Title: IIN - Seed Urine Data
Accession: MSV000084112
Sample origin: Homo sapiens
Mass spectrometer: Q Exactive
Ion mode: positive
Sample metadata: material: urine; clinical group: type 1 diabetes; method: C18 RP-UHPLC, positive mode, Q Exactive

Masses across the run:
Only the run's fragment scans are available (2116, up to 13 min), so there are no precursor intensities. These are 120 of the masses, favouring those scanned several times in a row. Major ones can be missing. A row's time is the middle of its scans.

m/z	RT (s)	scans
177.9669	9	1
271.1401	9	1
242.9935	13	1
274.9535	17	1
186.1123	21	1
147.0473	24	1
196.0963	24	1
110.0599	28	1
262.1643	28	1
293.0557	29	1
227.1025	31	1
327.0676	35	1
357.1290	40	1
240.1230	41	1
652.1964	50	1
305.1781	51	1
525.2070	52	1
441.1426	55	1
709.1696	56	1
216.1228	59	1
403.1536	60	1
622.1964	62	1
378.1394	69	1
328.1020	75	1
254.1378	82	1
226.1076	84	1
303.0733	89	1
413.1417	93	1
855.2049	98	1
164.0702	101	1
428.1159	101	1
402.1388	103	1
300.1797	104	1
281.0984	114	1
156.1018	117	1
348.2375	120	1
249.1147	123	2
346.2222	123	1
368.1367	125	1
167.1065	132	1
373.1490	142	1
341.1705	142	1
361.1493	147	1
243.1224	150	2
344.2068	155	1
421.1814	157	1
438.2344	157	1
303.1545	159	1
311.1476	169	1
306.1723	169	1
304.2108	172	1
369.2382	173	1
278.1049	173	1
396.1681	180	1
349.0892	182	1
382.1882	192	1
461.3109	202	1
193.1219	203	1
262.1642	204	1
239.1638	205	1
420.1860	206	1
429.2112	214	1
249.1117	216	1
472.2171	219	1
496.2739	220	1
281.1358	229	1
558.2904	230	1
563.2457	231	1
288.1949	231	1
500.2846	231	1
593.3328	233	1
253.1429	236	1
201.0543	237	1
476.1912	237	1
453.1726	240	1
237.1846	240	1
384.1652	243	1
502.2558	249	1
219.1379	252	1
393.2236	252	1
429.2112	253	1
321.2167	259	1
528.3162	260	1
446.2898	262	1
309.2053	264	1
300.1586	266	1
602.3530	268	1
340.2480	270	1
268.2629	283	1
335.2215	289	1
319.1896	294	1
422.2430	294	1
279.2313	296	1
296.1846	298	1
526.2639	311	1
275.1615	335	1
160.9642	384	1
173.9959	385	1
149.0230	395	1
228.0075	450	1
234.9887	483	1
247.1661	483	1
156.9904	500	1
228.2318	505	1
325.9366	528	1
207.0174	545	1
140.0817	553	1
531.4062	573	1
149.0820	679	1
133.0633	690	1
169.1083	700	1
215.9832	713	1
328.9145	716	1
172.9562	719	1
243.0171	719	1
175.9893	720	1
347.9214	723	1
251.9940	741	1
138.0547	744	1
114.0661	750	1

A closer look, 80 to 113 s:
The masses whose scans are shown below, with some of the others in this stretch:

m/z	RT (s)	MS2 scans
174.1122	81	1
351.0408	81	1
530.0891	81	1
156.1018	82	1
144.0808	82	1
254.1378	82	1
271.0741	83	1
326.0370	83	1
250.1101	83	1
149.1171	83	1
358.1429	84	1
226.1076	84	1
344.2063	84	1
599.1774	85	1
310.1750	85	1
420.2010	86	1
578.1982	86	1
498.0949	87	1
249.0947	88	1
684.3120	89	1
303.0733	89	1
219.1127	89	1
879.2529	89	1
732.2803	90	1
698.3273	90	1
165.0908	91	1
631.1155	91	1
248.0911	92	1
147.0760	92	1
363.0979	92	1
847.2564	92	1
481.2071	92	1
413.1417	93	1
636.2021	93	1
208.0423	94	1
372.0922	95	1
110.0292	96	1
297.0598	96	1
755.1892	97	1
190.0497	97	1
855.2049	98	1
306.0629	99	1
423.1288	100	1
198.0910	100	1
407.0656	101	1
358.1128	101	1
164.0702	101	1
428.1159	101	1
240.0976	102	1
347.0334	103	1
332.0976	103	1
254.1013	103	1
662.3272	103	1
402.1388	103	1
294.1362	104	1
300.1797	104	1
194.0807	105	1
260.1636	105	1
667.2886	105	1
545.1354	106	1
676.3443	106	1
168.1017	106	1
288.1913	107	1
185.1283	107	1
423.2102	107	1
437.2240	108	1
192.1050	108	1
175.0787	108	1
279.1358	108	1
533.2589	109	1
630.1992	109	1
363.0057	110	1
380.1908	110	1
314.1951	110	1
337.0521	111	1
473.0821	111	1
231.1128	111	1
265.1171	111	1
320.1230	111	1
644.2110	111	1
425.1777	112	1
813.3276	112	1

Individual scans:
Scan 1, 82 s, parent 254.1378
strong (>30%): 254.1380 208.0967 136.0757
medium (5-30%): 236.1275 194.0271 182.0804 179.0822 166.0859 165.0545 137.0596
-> C13H20NO4+; most likely C13H19NO4 as [M+H]+. No structure assigned.
Peaks:
  m/z 254.1380 precursor
  m/z 236.1275 C13H18NO3+ loss of H2O
  m/z 208.0967 C11H14NO3+ loss of C2H6O
  m/z 182.0804 C9H12NO3+ loss of C4H8O
  m/z 166.0859 C9H12NO2+ loss of C4H8O2
  m/z 165.0545 C9H9O3+ loss of C4H11NO
  m/z 137.0596 C8H9O2+
  m/z 136.0757 C8H10NO+

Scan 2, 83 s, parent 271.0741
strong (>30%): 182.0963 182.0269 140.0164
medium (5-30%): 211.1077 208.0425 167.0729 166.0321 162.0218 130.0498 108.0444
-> Tentatively 3-(Cystein-S-yl)paracetamol, CC(=O)Nc1ccc(O)c(SCC(N)C(=O)O)c1 (C11H14N2O4S, [M+H]+).
Peaks:
  m/z 211.1077 C10H15N2O3+ loss of COS
  m/z 208.0425 C10H10NO2S+ loss of CH5NO2
  m/z 182.0269 C8H8NO2S+ loss of C3H7NO2
  m/z 166.0321 C8H8NOS+
  m/z 162.0218 C5H8NO3S+
  m/z 140.0164 C6H6NOS+
  m/z 130.0498 C5H8NO3+
  m/z 108.0444 C6H6NO+
Candidates for C11H14N2O4S [M+H]+, with the chance of each:
  0.60 3-(Cystein-S-yl)paracetamol, CC(=O)Nc1ccc(O)c(SCC(N)C(=O)O)c1
  0.40 other

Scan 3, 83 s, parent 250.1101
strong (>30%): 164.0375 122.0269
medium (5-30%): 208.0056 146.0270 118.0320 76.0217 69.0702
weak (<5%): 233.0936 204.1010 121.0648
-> C10H20NO4S+; most likely C10H19NO4S as [M+H]+. No structure assigned.
Peaks:
  m/z 164.0375 C5H10NO3S+ loss of C5H10O
  m/z 146.0270 C5H8NO2S+
  m/z 122.0269 C3H8NO2S+
  m/z 121.0648 C8H9O+
  m/z 118.0320 C4H8NOS+
  m/z 76.0217 C2H6NS+
  m/z 69.0702 C5H9+
Candidates for C10H19NO4S [M+H]+, with the chance of each:
  0.18 N-acetylfelinine*, CC(=O)NC(CSC(C)(C)CCO)C(=O)O
  0.82 other

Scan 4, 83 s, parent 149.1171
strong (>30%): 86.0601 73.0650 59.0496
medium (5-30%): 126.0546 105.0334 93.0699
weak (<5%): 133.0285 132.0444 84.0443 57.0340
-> C7H17O3+; most likely C7H16O3 as [M+H]+. No structure assigned.
Peaks:
  m/z 73.0650 C4H9O+ loss of C3H8O2
  m/z 59.0496 C3H7O+ loss of C4H10O2
  m/z 57.0340 C3H5O+

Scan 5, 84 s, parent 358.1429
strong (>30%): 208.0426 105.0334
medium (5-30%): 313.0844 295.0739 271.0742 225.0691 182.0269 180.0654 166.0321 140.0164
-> Neutral losses: C2H7N to 313.0844. Candidate ion formulas, none certain: C15H24N3O5S+, score 0.38.

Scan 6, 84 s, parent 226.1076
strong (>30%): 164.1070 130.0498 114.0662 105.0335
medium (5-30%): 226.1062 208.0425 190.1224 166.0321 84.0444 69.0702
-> Ion formula C11H16NO4+; adduct and structure open.
Peaks:
  m/z 226.1062 precursor
  m/z 164.1070 C10H14NO+ loss of CH2O3
  m/z 130.0498 C5H8NO3+ loss of C6H8O
  m/z 105.0335 C7H5O+
  m/z 84.0444 C4H6NO+
  m/z 69.0702 C5H9+
Candidates for C11H17NO5 [M+H-H2O]+, with the chance of each:
  0.11 2-(hex-2-enoylamino)pentanedioic acid, CCCC=CC(=O)NC(CCC(=O)O)C(=O)O (in silico)
  0.89 other

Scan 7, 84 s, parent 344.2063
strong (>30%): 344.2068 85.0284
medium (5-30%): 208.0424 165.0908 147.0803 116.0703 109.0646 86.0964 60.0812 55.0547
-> Level 3: CAR 10:2;O2 | C17H29NO6 | [M+H]+.
Peaks:
  m/z 344.2068 precursor
  m/z 165.0908 C10H13O2+
  m/z 147.0803 C10H11O+
  m/z 116.0703 C5H10NO2+
  m/z 109.0646 C7H9O+
  m/z 86.0964 C5H12N+
  m/z 85.0284 C4H5O2+
  m/z 60.0812 C3H10N+
  m/z 55.0547 C4H7+

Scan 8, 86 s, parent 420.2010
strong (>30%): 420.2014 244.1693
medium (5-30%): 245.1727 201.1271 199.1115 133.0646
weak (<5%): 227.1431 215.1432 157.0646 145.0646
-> Tentatively O=C(O)C1OC(Oc2ccc3c(c2)C24CCCCC2C(C3)NCC4)C(O)C(O)C1O or a related isomer (C22H29NO7, [M+H]+). Likely class: Morphinans.
Peaks:
  m/z 420.2014 precursor
  m/z 244.1693 C16H22NO+
  m/z 201.1271 C14H17O+
  m/z 199.1115 C14H15O+
  m/z 133.0646 C9H9O+

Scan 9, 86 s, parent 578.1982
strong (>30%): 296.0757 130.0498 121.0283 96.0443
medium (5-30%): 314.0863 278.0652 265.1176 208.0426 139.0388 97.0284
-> By mass alone: 139.0388 C7H7O3+, 130.0498 C5H8NO3+, 97.0284 C5H5O2+, 96.0443 C5H6NO+.

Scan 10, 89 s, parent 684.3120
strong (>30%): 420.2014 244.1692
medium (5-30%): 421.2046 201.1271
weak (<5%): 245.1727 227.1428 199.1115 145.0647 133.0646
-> Candidate ion formulas, none certain: C33H51NO12P+, score 0.39.

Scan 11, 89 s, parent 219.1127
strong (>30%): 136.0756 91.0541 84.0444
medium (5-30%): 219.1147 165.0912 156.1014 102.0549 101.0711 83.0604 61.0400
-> C12H15N2O2+; most likely C12H14N2O2 as [M+H]+. No structure assigned.
Peaks:
  m/z 219.1147 precursor
  m/z 165.0912 C10H13O2+ loss of C2H2N2
  m/z 136.0756 C8H10NO+ loss of C4H5NO
  m/z 102.0549 C4H8NO2+
  m/z 101.0711 C4H9N2O+
  m/z 91.0541 C7H7+
  m/z 84.0444 C4H6NO+
  m/z 83.0604 C4H7N2+

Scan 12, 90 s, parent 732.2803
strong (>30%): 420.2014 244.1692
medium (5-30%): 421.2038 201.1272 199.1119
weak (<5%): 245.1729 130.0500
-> Candidate ion formulas, none certain: C43H42NO10+, score 0.32.

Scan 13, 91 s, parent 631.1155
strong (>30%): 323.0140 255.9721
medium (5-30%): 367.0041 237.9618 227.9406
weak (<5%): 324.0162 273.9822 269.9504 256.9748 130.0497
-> No annotation.

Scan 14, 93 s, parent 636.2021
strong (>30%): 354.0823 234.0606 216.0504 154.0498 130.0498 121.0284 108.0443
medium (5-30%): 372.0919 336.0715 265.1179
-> By mass alone: 154.0498 C7H8NO3+, 130.0498 C5H8NO3+, 108.0443 C6H6NO+. Candidate ion formulas, none certain: C28H34N3O14+, score 0.18.

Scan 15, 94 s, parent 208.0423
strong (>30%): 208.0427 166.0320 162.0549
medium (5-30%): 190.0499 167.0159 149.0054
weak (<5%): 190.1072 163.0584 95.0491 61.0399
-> Tentative composition C10H10NO2S+.
Peaks:
  m/z 208.0427 precursor
  m/z 167.0159 C8H7O2S+ loss of C2H3N
  m/z 166.0320 C8H8NOS+ loss of C2H2O
  m/z 162.0549 C9H8NO2+ loss of CH2S
  m/z 149.0054 C8H5OS+ loss of C2H5NO

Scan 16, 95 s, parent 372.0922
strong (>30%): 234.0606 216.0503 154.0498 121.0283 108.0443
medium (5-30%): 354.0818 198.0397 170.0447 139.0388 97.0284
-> Ion formula C15H18NO10+; adduct and structure open.
Peaks:
  m/z 354.0818 C15H16NO9+ loss of H2O
  m/z 234.0606 C8H12NO7+
  m/z 216.0503 C8H10NO6+
  m/z 198.0397 C8H8NO5+
  m/z 170.0447 C7H8NO4+
  m/z 154.0498 C7H8NO3+
  m/z 139.0388 C7H7O3+
  m/z 121.0283 C7H5O2+
  m/z 108.0443 C6H6NO+
  m/z 97.0284 C5H5O2+

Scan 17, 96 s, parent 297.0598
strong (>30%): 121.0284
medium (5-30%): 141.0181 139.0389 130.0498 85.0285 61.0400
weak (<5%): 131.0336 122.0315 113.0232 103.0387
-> Ion formula C13H13O8+; adduct and structure open.
Peaks:
  m/z 141.0181 C6H5O4+
  m/z 139.0389 C7H7O3+
  m/z 121.0284 C7H5O2+
  m/z 85.0285 C4H5O2+
Candidates for C13H14O9 [M+H-H2O]+, with the chance of each:
  0.21 1-Salicylate glucuronide, O=C(O)c1ccccc1OC1OC(C(=O)O)C(O)C(O)C1O
  0.06 Salicylacyl glucuronide, O=C(OC1OC(C(=O)O)C(O)C(O)C1O)c1ccccc1O
  0.73 other

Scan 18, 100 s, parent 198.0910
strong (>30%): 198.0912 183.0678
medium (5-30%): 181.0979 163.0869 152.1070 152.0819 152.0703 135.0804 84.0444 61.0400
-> Ion formula C13H12NO+; adduct and structure open.

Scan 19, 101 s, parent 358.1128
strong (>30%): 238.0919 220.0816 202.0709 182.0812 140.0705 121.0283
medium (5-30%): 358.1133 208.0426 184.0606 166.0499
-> Tentative composition C15H20NO9+.
Peaks:
  m/z 358.1133 precursor
  m/z 238.0919 C8H16NO7+
  m/z 220.0816 C8H14NO6+
  m/z 202.0709 C8H12NO5+
  m/z 184.0606 C8H10NO4+
  m/z 182.0812 C9H12NO3+
  m/z 166.0499 C8H8NO3+
  m/z 140.0705 C7H10NO2+
  m/z 121.0283 C7H5O2+

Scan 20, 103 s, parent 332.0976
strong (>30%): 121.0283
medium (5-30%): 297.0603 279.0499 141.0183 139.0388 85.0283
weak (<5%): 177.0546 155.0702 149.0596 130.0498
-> C13H18NO9+; most likely C13H14O9 as [M+NH4]+. No structure assigned.
Peaks:
  m/z 297.0603 C13H13O8+ loss of H2O + NH3
  m/z 279.0499 C13H11O7+ loss of 2 H2O + NH3
  m/z 177.0546 C10H9O3+
  m/z 155.0702 C8H11O3+
  m/z 141.0183 C6H5O4+
  m/z 139.0388 C7H7O3+
  m/z 121.0283 C7H5O2+
  m/z 85.0283 C4H5O2+

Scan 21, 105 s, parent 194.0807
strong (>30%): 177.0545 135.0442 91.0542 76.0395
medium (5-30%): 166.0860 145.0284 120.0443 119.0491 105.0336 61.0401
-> C10H12NO3+; most likely C10H11NO3 as [M+H]+. No structure assigned.
Peaks:
  m/z 177.0545 C10H9O3+ loss of NH3
  m/z 166.0860 C9H12NO2+ loss of CO
  m/z 145.0284 C9H5O2+
  m/z 135.0442 C8H7O2+ loss of C2H5NO
  m/z 120.0443 C7H6NO+ loss of C3H6O2
  m/z 119.0491 C8H7O+ loss of C2H5NO2
  m/z 105.0336 C7H5O+ loss of C3H7NO2
  m/z 91.0542 C7H7+
  m/z 76.0395 C2H6NO2+
Candidates for C10H11NO3 [M+H]+, with the chance of each:
  0.48 Phenylacetylglycine, O=C(O)CNC(=O)Cc1ccccc1
  0.52 other

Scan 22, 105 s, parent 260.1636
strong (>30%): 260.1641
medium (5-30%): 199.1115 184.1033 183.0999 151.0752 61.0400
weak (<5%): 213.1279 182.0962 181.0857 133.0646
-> Unassigned.

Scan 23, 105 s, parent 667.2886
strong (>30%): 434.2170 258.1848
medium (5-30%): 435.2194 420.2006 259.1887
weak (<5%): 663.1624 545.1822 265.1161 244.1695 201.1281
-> Unassigned.

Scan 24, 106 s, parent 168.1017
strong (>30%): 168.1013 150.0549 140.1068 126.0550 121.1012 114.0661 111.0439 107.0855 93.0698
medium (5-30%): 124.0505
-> Ion formula C9H14NO2+; adduct and structure open.
Peaks:
  m/z 168.1013 precursor
  m/z 140.1068 C8H14NO+ loss of CO
  m/z 126.0550 C6H8NO2+ loss of C3H6
  m/z 111.0439 C6H7O2+ loss of C3H7N
  m/z 107.0855 C8H11+ loss of CH3NO2
  m/z 93.0698 C7H9+ loss of C2H5NO2
Candidates for C9H13NO2 [M+H]+, with the chance of each:
  0.34 Ethinamate, C#CC1(OC(N)=O)CCCCC1
  0.11 Azaspirodecanedione, O=C1CC2(CCCC2)CC(=O)N1
  0.55 other

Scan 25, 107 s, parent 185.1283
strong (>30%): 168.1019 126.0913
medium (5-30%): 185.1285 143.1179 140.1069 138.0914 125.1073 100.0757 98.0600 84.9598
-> Ion formula C9H17N2O2+; adduct and structure open.
Peaks:
  m/z 185.1285 precursor
  m/z 168.1019 C9H14NO2+ loss of NH3
  m/z 143.1179 C7H15N2O+ loss of C2H2O
  m/z 140.1069 C8H14NO+ loss of CH3NO
  m/z 138.0914 C8H12NO+ loss of CH5NO
  m/z 126.0913 C7H12NO+ loss of C2H5NO
  m/z 125.1073 C7H13N2+ loss of C2H4O2
  m/z 100.0757 C5H10NO+ loss of C4H7NO
  m/z 98.0600 C5H8NO+ loss of C4H9NO

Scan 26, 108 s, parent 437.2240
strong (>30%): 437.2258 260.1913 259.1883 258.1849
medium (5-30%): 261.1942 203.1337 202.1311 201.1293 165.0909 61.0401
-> Candidate ion formulas, none certain: C18H37N4O4S2+, score 0.13.

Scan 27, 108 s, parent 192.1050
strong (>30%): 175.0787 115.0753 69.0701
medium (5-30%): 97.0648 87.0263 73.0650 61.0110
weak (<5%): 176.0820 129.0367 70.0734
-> Ion formula C8H18NO2S+; adduct and structure open.
Peaks:
  m/z 175.0787 C8H15O2S+ loss of NH3
  m/z 115.0753 C6H11O2+ loss of C2H7NS
  m/z 97.0648 C6H9O+
  m/z 87.0263 C4H7S+
  m/z 73.0650 C4H9O+
  m/z 69.0701 C5H9+
  m/z 61.0110 C2H5S+

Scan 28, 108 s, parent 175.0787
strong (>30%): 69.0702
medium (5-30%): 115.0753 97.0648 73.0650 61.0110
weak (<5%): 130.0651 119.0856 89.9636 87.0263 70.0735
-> Ion formula C8H15O2S+; adduct and structure open.
Peaks:
  m/z 115.0753 C6H11O2+ loss of C2H4S
  m/z 97.0648 C6H9O+ loss of C2H6OS
  m/z 87.0263 C4H7S+ loss of C4H8O2
  m/z 73.0650 C4H9O+
  m/z 69.0702 C5H9+
  m/z 61.0110 C2H5S+

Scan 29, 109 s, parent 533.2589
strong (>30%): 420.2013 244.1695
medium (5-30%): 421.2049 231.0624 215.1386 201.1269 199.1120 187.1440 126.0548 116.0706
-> By mass alone: 126.0548 C6H8NO2+, 116.0706 C5H10NO2+.

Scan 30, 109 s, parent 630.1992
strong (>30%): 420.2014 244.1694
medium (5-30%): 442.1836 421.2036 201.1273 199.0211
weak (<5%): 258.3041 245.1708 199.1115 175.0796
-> Candidate ion formulas, none certain: C31H36NO11S+, score 0.21.

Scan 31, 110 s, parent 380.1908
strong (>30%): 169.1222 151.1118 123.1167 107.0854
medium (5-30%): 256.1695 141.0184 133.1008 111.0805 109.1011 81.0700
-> C16H30NO9+; most likely C16H26O9 as [M+NH4]+. No structure assigned.
Peaks:
  m/z 169.1222 C10H17O2+
  m/z 151.1118 C10H15O+
  m/z 141.0184 C6H5O4+
  m/z 133.1008 C10H13+
  m/z 123.1167 C9H15+
  m/z 111.0805 C7H11O+
  m/z 109.1011 C8H13+
  m/z 107.0854 C8H11+
  m/z 81.0700 C6H9+

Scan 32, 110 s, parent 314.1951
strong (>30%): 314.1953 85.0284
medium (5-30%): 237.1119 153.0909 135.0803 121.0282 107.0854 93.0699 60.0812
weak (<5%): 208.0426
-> Lipid: CAR 9:2;O (C16H27NO5, [M+H]+).
Peaks:
  m/z 314.1953 precursor
  m/z 237.1119 C13H17O4+
  m/z 153.0909 C9H13O2+
  m/z 135.0803 C9H11O+
  m/z 121.0282 C7H5O2+
  m/z 107.0854 C8H11+
  m/z 93.0699 C7H9+
  m/z 85.0284 C4H5O2+
  m/z 60.0812 C3H10N+

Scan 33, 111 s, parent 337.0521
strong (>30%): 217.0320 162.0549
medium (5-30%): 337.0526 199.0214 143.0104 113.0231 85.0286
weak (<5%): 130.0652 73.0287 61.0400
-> By mass alone: 113.0231 C5H5O3+, 85.0286 C4H5O2+.

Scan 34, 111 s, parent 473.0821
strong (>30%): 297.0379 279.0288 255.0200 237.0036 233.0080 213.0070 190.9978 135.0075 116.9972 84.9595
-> No confident match or formula.

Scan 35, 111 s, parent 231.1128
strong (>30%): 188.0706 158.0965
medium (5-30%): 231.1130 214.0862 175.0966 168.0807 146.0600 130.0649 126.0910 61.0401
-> Formula C13H14N2O2, ion [M+H]+. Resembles Tetrahydroharman-3-carboxylic acid (c12ccccc1[nH]c1c2CC(C(=O)O)NC1C) but not peak for peak; possibly an isomer.
Peaks:
  m/z 231.1130 precursor
  m/z 214.0862 C13H12NO2+ loss of NH3
  m/z 188.0706 C11H10NO2+ loss of C2H5N
  m/z 168.0807 C12H10N+ loss of CH5NO2
  m/z 158.0965 C11H12N+ loss of C2H3NO2
  m/z 146.0600 C9H8NO+ loss of C4H7NO
  m/z 130.0649 C9H8N+

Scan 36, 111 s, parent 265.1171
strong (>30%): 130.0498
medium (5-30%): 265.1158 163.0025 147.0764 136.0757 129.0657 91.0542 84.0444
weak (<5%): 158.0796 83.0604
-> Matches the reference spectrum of Phenylacetylglutamine. Formula C13H16N2O4, ion [M+H]+, structure NC(=O)CCC(NC(=O)Cc1ccccc1)C(=O)O.
Peaks:
  m/z 265.1158 precursor
  m/z 147.0764 C5H11N2O3+ (*NC(CCC(N)=O)C(=O)O)
  m/z 136.0757 C8H10NO+ (*NC(=O)Cc1ccccc1)
  m/z 130.0498 C5H8NO3+ (*C(CCC(N)=O)C(=O)O)
  m/z 129.0657 C5H9N2O2+
  m/z 91.0542 C7H7+ benzyl/tropylium
  m/z 84.0444 C4H6NO+
  m/z 83.0604 C4H7N2+

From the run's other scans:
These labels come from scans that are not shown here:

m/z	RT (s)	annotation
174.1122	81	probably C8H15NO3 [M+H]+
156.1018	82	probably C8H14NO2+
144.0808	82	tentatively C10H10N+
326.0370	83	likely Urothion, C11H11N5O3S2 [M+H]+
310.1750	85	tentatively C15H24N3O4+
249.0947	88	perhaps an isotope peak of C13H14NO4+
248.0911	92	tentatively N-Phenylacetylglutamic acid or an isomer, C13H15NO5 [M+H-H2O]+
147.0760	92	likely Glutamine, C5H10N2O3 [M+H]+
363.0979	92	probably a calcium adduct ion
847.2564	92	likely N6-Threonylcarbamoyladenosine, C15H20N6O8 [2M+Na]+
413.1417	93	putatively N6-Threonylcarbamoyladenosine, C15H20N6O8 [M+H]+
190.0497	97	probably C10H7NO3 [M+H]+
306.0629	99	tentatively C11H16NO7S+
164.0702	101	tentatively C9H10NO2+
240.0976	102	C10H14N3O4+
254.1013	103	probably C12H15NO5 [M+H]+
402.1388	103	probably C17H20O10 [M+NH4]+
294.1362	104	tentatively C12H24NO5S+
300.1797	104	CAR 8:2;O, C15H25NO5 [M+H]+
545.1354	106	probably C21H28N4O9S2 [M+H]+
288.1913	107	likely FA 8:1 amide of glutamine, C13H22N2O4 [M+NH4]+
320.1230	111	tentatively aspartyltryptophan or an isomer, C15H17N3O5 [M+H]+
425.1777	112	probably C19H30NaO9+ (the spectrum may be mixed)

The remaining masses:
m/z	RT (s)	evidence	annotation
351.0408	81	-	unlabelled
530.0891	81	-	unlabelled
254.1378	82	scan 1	probably C13H19NO4 [M+H]+
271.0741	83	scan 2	tentatively 3-(Cystein-S-yl)paracetamol, C11H14N2O4S [M+H]+
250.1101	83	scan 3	probably C10H19NO4S [M+H]+
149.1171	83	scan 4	probably C7H16O3 [M+H]+
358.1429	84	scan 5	unlabelled
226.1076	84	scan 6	C11H16NO4+
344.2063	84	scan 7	CAR 10:2;O2, C17H29NO6 [M+H]+
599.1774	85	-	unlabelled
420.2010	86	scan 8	tentatively O=C(O)C1OC(Oc2ccc3c(c2)C24CCCCC2C(C3)NCC4)C(O)C(O)C1O or an isomer, C22H29NO7 [M+H]+
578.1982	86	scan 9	unlabelled
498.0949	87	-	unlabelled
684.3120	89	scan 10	unlabelled
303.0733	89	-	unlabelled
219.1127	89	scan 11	probably C12H14N2O2 [M+H]+
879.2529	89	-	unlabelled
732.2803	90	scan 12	unlabelled
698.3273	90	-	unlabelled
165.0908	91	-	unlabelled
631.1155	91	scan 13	unlabelled
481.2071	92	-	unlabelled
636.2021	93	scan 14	unlabelled
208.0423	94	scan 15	tentatively C10H10NO2S+
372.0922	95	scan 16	C15H18NO10+
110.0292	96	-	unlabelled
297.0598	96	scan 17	C13H13O8+
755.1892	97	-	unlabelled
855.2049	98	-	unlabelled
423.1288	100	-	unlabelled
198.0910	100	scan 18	probably C13H12NO+
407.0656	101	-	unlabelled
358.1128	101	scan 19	tentatively C15H20NO9+
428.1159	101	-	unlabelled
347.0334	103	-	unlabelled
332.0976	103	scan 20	probably C13H14O9 [M+NH4]+
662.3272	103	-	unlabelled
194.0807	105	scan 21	probably C10H11NO3 [M+H]+
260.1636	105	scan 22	unlabelled
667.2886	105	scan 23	unlabelled
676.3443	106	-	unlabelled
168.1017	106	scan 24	C9H14NO2+
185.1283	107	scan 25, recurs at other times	C9H17N2O2+ (perhaps background, or a peak's tail)
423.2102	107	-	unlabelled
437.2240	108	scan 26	unlabelled
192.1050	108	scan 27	C8H18NO2S+
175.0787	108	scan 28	C8H15O2S+
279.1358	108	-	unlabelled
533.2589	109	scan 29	unlabelled
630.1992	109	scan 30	unlabelled
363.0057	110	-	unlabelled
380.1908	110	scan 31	probably C16H26O9 [M+NH4]+
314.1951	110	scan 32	CAR 9:2;O, C16H27NO5 [M+H]+
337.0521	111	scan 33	unlabelled
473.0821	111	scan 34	unlabelled
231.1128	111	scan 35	tentatively Tetrahydroharman-3-carboxylic acid or an isomer, C13H14N2O2 [M+H]+
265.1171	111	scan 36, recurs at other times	putatively Phenylacetylglutamine, C13H16N2O4 [M+H]+ (perhaps background, or a peak's tail)
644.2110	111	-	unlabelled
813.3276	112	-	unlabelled